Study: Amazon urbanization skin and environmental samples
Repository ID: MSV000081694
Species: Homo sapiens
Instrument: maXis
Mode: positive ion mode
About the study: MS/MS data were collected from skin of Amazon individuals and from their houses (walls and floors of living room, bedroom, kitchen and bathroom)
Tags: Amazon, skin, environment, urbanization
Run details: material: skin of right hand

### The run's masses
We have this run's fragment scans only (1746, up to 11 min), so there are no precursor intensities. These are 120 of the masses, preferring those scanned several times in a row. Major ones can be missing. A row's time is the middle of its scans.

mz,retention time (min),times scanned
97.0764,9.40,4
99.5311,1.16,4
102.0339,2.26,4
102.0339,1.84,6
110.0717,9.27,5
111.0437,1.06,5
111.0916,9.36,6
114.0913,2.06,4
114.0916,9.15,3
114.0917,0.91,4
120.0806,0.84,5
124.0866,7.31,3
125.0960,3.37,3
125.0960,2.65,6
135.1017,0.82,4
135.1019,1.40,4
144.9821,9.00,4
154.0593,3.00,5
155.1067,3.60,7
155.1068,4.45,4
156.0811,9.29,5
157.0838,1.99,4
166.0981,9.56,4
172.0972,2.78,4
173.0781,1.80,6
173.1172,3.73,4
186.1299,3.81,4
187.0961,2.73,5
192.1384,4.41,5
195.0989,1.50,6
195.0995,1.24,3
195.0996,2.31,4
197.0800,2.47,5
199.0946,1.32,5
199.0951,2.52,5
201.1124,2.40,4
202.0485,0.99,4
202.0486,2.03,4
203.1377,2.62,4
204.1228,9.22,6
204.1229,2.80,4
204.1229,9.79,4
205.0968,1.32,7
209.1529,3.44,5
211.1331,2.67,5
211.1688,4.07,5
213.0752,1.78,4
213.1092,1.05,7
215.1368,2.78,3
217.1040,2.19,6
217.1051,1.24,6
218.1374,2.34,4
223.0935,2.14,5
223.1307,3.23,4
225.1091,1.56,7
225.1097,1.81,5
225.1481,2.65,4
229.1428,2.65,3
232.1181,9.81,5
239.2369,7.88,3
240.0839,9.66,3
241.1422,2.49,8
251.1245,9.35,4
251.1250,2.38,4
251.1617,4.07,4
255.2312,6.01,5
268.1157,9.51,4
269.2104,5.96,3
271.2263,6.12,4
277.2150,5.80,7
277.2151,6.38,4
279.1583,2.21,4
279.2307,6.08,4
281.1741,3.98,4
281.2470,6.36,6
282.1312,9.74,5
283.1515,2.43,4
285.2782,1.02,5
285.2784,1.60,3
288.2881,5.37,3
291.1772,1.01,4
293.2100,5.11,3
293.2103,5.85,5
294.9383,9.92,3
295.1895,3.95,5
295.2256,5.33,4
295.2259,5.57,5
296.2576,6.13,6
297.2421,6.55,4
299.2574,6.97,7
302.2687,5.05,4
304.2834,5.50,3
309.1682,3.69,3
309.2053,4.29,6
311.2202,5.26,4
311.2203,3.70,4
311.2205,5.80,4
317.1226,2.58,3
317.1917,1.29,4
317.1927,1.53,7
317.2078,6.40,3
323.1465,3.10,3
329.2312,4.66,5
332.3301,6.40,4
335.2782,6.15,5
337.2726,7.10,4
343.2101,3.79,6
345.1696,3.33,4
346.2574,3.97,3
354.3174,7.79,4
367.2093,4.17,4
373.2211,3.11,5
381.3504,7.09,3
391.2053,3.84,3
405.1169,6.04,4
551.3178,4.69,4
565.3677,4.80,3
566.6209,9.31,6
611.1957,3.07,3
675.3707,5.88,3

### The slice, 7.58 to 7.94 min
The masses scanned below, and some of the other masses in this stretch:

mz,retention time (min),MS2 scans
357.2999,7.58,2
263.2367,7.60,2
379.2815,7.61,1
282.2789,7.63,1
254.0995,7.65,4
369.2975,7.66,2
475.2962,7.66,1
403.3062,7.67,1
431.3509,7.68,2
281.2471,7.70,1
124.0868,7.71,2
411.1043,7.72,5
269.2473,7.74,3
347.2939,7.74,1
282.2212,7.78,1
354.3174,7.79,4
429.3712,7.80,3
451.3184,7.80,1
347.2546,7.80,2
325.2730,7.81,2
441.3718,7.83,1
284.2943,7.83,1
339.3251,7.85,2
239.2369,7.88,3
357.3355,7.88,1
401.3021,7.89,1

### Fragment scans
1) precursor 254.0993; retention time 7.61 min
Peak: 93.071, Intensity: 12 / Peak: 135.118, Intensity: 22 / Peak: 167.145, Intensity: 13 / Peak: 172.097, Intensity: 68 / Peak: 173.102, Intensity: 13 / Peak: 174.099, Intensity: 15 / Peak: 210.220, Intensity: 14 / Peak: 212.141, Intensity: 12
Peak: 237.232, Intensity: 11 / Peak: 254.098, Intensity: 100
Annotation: Ion formula probably C10H17NNaO5+.

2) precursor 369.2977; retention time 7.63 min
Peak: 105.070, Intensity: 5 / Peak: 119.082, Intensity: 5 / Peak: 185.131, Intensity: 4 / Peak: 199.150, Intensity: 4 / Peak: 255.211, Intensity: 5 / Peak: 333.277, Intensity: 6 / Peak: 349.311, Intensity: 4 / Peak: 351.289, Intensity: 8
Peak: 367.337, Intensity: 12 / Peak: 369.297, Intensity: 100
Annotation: Mass differences fit 2 H2O to 333.277. Fragments with one fitting formula: 105.070 C8H9+. No confident formula. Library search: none.

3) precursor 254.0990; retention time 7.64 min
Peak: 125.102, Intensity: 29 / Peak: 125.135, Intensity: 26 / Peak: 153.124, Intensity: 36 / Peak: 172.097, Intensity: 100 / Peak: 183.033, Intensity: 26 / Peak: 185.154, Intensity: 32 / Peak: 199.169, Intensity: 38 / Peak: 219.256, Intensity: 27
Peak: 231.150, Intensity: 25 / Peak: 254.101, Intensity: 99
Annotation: No confident formula. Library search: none.

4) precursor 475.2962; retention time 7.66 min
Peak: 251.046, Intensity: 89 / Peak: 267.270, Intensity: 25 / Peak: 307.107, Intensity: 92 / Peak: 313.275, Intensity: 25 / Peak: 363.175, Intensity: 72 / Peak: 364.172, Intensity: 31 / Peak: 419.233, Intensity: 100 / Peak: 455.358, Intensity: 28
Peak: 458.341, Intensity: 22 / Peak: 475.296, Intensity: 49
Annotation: Mass differences fit C4H8 to 419.233. No confident formula. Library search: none.

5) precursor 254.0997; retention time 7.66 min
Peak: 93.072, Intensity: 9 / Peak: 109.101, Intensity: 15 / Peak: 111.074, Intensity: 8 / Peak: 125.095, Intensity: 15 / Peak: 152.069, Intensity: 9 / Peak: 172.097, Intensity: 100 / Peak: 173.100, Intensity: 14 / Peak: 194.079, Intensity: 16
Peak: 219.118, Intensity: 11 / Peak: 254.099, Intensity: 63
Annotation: Mass differences fit C2H4O2 to 194.079. Fragments with one fitting formula: 172.097 C8H14NO3+. No confident formula. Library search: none.

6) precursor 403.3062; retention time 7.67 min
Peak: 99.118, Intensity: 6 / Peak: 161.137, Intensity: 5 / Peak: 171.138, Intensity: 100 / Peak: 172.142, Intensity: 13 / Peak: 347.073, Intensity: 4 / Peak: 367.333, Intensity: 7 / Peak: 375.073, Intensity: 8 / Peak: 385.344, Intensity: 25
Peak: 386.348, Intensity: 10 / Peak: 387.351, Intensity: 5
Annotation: Tentatively Triethylene glycol bis(2-ethylhexanoate), CCCCC(CC)C(=O)OCCOCCOCCOC(=O)C(CC)CCCC or a related isomer (C22H42O6, [M+H]+).
Peak assignments:
- 99.118: C7H15+
- 171.138: C10H19O2+
Candidates for C22H42O6 [M+H]+, with the chance of each:
- Triethylene glycol bis(2-ethylhexanoate), CCCCC(CC)C(=O)OCCOCCOCCOC(=O)C(CC)CCCC, p=0.19
- not listed, p=0.81

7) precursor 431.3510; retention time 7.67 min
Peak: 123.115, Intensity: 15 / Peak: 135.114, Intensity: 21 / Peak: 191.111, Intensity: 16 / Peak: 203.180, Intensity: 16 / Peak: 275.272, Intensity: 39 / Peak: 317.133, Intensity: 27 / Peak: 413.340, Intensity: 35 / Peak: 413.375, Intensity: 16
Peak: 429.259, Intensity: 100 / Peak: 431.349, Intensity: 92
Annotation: Ion formula probably C28H47O3+.

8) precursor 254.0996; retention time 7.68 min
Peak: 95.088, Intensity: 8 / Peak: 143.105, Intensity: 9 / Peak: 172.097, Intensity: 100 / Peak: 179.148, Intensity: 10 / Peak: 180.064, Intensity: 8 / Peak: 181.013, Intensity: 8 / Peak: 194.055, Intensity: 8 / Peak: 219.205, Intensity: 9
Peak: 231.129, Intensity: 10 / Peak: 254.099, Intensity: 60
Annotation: No confident formula. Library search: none.

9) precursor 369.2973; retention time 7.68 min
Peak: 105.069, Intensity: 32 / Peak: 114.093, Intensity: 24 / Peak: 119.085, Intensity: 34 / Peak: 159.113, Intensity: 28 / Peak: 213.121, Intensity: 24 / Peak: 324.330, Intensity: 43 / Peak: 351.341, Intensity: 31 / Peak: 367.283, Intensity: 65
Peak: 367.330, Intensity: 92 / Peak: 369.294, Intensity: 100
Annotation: Fragments with one fitting formula: 119.085 C9H11+. No confident formula. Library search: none.

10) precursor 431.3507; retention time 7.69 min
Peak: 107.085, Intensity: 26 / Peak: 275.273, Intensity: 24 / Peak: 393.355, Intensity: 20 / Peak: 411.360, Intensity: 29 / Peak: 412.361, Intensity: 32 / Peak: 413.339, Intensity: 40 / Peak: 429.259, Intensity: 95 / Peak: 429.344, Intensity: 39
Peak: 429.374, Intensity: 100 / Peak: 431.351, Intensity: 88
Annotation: Ion formula probably C28H47O3+. A better scan would help confirm this.

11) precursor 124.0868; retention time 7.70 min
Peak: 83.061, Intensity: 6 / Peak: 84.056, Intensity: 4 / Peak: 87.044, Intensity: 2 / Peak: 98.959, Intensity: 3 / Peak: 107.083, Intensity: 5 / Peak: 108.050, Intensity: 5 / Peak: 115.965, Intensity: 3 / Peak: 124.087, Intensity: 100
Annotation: Composition C6H10N3+; not identified further.

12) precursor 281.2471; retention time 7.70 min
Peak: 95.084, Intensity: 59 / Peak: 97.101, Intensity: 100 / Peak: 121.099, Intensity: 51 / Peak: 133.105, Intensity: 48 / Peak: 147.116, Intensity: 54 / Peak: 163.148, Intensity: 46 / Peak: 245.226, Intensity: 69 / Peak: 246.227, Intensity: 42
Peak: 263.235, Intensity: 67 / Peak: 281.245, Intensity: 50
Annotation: Composition C18H33O2+; not identified further.

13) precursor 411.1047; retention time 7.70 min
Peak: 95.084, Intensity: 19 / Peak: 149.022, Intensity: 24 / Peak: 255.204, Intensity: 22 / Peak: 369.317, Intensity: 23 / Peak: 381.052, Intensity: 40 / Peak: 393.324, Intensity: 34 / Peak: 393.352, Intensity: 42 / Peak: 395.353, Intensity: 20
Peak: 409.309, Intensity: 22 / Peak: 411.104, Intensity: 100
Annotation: Ion formula probably C20H20NaO8+. Some main peaks are unassigned, so the spectrum may be mixed.

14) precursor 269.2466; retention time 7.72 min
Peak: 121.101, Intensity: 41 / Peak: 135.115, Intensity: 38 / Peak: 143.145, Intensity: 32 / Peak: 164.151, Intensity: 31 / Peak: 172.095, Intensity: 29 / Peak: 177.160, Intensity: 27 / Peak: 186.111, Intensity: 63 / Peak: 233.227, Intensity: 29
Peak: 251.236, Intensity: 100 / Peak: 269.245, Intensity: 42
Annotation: Ion formula probably C17H33O2+. Some main peaks are unassigned, so the spectrum may be mixed.

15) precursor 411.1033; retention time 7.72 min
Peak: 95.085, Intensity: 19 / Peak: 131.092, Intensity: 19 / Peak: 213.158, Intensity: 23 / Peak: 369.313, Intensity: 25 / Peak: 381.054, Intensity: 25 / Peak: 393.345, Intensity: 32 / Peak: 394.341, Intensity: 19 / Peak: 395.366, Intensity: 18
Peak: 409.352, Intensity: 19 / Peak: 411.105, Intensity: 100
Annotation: Ion formula probably C20H20NaO8+. A better scan would help confirm this. Some main peaks are unassigned, so the spectrum may be mixed.

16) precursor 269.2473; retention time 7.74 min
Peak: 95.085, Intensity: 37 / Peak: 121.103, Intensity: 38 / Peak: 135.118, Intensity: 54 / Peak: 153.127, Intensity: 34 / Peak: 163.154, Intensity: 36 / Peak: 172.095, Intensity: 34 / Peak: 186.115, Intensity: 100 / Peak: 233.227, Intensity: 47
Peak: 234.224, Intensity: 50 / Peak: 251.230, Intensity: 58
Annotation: Ion formula probably C17H33O2+. Some main peaks are unassigned, so the spectrum may be mixed.

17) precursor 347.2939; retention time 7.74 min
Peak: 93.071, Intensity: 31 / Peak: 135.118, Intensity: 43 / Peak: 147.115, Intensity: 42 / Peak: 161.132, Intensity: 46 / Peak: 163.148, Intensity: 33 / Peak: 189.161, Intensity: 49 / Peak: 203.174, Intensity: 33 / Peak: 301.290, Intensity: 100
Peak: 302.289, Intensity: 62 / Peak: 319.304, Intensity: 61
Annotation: Ion formula probably C23H39O2+. Some main peaks are unassigned, so the spectrum may be mixed.

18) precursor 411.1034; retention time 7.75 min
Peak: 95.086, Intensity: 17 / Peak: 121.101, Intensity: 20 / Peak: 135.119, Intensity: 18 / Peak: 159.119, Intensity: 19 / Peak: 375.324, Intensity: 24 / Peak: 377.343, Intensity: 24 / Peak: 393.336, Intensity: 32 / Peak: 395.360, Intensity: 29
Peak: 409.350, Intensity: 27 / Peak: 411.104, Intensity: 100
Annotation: Ion formula probably C20H20NaO8+. A better scan would help confirm this. Some main peaks are unassigned, so the spectrum may be mixed.

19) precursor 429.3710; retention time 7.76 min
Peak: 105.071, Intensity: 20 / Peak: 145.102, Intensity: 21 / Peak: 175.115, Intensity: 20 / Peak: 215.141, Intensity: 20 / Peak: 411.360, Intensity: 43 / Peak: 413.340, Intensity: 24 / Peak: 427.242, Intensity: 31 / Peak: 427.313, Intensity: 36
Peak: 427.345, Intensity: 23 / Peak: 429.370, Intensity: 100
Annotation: Ion formula probably C29H49O2+. Some main peaks are unassigned, so the spectrum may be mixed.

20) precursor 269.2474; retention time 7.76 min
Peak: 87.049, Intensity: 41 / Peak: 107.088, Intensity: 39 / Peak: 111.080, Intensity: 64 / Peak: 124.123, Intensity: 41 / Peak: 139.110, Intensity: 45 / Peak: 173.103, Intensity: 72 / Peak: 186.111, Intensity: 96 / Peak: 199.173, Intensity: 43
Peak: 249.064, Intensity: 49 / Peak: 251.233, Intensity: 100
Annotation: Ion formula probably C17H33O2+. Some main peaks are unassigned, so the spectrum may be mixed.

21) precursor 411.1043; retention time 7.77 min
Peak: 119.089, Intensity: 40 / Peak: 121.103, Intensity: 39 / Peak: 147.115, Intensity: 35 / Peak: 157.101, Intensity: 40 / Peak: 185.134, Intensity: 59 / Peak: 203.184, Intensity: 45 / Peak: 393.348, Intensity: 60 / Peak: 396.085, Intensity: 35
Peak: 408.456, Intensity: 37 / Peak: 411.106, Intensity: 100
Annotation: Ion formula probably C20H20NaO8+. Some main peaks are unassigned, so the spectrum may be mixed.

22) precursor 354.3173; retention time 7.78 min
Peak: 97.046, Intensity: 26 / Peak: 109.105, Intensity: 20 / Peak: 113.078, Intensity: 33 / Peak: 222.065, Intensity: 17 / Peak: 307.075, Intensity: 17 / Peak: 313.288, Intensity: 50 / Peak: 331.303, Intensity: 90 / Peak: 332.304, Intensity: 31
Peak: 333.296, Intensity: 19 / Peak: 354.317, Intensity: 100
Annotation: No confident formula. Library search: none.

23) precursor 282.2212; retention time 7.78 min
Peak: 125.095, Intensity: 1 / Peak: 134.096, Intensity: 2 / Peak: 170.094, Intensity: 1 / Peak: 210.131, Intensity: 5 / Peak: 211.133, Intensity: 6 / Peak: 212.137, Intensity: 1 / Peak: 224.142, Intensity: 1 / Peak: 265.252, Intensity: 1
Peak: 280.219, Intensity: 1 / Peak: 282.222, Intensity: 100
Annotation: Ion formula probably C20H28N+.

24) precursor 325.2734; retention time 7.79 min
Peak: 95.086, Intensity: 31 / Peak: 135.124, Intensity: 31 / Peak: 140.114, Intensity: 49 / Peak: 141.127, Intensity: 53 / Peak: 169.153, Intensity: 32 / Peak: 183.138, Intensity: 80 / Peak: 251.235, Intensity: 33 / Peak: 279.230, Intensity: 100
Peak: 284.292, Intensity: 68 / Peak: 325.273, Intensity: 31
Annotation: Ion formula probably C20H37O3+.

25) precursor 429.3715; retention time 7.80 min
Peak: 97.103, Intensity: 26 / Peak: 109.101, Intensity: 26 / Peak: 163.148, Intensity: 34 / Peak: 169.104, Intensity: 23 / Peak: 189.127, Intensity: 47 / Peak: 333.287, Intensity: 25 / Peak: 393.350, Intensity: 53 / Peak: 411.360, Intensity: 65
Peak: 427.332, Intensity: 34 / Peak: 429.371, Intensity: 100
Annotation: Composition C29H49O2+; not identified further.

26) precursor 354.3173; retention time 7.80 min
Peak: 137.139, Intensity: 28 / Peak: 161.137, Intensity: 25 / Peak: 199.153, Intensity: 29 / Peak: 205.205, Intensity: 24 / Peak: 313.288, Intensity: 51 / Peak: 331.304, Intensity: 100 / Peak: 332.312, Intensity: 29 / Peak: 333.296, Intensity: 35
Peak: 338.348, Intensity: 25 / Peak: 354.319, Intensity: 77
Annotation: No confident formula. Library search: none.

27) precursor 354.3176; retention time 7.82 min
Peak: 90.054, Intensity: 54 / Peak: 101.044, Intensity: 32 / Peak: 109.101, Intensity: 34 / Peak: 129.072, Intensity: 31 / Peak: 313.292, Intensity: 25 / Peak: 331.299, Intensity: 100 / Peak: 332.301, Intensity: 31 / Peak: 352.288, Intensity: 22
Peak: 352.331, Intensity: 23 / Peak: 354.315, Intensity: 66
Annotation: Fragments with one fitting formula: 109.101 C8H13+, 90.054 C3H8NO2+. No confident formula. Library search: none.

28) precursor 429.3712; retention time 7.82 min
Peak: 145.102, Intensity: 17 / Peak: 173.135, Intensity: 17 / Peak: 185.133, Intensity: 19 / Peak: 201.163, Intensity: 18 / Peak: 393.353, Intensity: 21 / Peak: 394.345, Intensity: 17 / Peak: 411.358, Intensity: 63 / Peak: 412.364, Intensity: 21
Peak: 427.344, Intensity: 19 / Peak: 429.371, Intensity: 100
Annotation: Ion formula probably C29H49O2+.

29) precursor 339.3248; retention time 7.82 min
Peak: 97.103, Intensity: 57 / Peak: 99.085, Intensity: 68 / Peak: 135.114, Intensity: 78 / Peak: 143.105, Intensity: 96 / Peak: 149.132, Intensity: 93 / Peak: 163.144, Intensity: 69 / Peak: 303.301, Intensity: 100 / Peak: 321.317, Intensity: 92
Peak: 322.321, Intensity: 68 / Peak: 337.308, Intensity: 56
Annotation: Ion formula probably C22H43O2+. Some main peaks are unassigned, so the spectrum may be mixed.

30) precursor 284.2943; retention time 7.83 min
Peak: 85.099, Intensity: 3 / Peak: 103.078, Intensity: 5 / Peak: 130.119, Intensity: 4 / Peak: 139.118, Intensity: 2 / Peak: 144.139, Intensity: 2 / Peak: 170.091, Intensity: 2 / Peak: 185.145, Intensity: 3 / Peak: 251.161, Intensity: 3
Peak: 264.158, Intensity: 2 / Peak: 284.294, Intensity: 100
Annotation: Ion formula probably C18H38NO+.

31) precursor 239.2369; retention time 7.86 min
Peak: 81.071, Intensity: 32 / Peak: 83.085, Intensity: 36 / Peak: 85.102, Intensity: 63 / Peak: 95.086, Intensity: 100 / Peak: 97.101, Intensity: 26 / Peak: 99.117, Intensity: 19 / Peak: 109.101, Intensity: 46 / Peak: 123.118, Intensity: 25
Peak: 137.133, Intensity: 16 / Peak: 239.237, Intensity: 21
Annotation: Composition C16H31O+; not identified further. Class: Fatty Acyls.
Peak assignments:
- 81.071: C6H9+
- 83.085: C6H11+
- 85.102: C6H13+
- 95.086: C7H11+
- 97.101: C7H13+
- 99.117: C7H15+
- 109.101: C8H13+
- 137.133: C10H17+
- 239.237: precursor

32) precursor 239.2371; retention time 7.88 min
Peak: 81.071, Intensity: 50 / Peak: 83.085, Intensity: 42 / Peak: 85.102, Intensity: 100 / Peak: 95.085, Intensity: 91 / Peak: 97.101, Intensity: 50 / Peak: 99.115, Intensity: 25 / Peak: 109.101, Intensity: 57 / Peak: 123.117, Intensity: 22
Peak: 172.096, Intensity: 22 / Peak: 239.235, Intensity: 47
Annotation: Composition C16H31O+; not identified further.
Peak assignments:
- 81.071: C6H9+
- 83.085: C6H11+
- 85.102: C6H13+
- 95.085: C7H11+
- 97.101: C7H13+
- 109.101: C8H13+
- 123.117: C9H15+
- 239.235: precursor

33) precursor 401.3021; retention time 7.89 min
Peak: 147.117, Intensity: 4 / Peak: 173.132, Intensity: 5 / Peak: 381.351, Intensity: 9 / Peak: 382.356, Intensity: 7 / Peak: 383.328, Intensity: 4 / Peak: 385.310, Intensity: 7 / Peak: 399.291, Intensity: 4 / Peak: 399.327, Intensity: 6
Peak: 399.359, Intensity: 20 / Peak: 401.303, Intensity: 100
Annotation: Fragments with one fitting formula: 173.132 C13H17+, 147.117 C11H15+. No confident formula. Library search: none.

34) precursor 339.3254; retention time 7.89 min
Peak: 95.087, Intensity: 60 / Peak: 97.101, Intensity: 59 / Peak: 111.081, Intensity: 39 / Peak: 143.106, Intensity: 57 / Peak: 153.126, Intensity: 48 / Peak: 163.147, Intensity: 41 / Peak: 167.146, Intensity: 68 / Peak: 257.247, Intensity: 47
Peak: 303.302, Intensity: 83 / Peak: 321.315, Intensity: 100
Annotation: Composition C22H43O2+; not identified further. A better scan would help confirm this.

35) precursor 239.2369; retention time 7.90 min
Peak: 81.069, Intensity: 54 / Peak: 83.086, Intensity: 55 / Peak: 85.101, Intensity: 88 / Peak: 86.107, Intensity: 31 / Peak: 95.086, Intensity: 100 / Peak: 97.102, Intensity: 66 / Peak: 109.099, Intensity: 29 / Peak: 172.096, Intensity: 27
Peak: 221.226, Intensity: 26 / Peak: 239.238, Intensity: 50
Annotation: Composition C16H31O+; not identified further. A better scan would help confirm this.

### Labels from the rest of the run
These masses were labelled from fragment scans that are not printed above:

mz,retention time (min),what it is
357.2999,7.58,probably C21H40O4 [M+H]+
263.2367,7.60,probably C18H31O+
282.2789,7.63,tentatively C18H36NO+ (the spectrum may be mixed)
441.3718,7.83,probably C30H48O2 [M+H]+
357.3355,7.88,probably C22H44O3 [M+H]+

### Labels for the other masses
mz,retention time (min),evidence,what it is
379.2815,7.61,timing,probably [M+Na]+ of the molecule that gives 357.2999 (C21H40O4)
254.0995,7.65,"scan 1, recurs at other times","tentatively C10H17NNaO5+ (perhaps background, or a peak's tail)"
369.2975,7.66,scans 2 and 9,unassigned
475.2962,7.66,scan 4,unassigned
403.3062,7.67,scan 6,"tentatively Triethylene glycol bis(2-ethylhexanoate) or an isomer, C22H42O6 [M+H]+, usually a lab contaminant"
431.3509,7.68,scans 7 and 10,tentatively C28H47O3+
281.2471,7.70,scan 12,probably C18H33O2+
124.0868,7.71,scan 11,probably C6H10N3+
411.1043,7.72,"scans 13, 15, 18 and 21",tentatively C20H20NaO8+ (the spectrum may be mixed)
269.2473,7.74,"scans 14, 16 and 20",tentatively C17H33O2+ (the spectrum may be mixed)
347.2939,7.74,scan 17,tentatively C23H39O2+ (the spectrum may be mixed)
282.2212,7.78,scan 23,tentatively C20H28N+
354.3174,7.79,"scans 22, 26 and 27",unassigned
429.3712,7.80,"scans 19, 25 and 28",tentatively C29H49O2+ (the spectrum may be mixed)
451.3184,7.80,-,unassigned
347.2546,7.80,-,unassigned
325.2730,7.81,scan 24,tentatively C20H37O3+
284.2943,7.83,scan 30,tentatively C18H38NO+
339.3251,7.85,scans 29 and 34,tentatively C22H43O2+ (the spectrum may be mixed)
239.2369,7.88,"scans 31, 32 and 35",C16H31O+
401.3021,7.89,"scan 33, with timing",probably [M+2Na-H]+ of the molecule that gives 357.3355 (C22H44O3)

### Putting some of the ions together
- At 7.58 min, 2 masses probably come from one molecule, C21H40O4: 357.2999 [M+H]+ and 379.2815 [M+Na]+.
- At 7.88 min, 2 masses probably come from one molecule, C22H44O3: 357.3355 [M+H]+ and 401.3021 [M+2Na-H]+.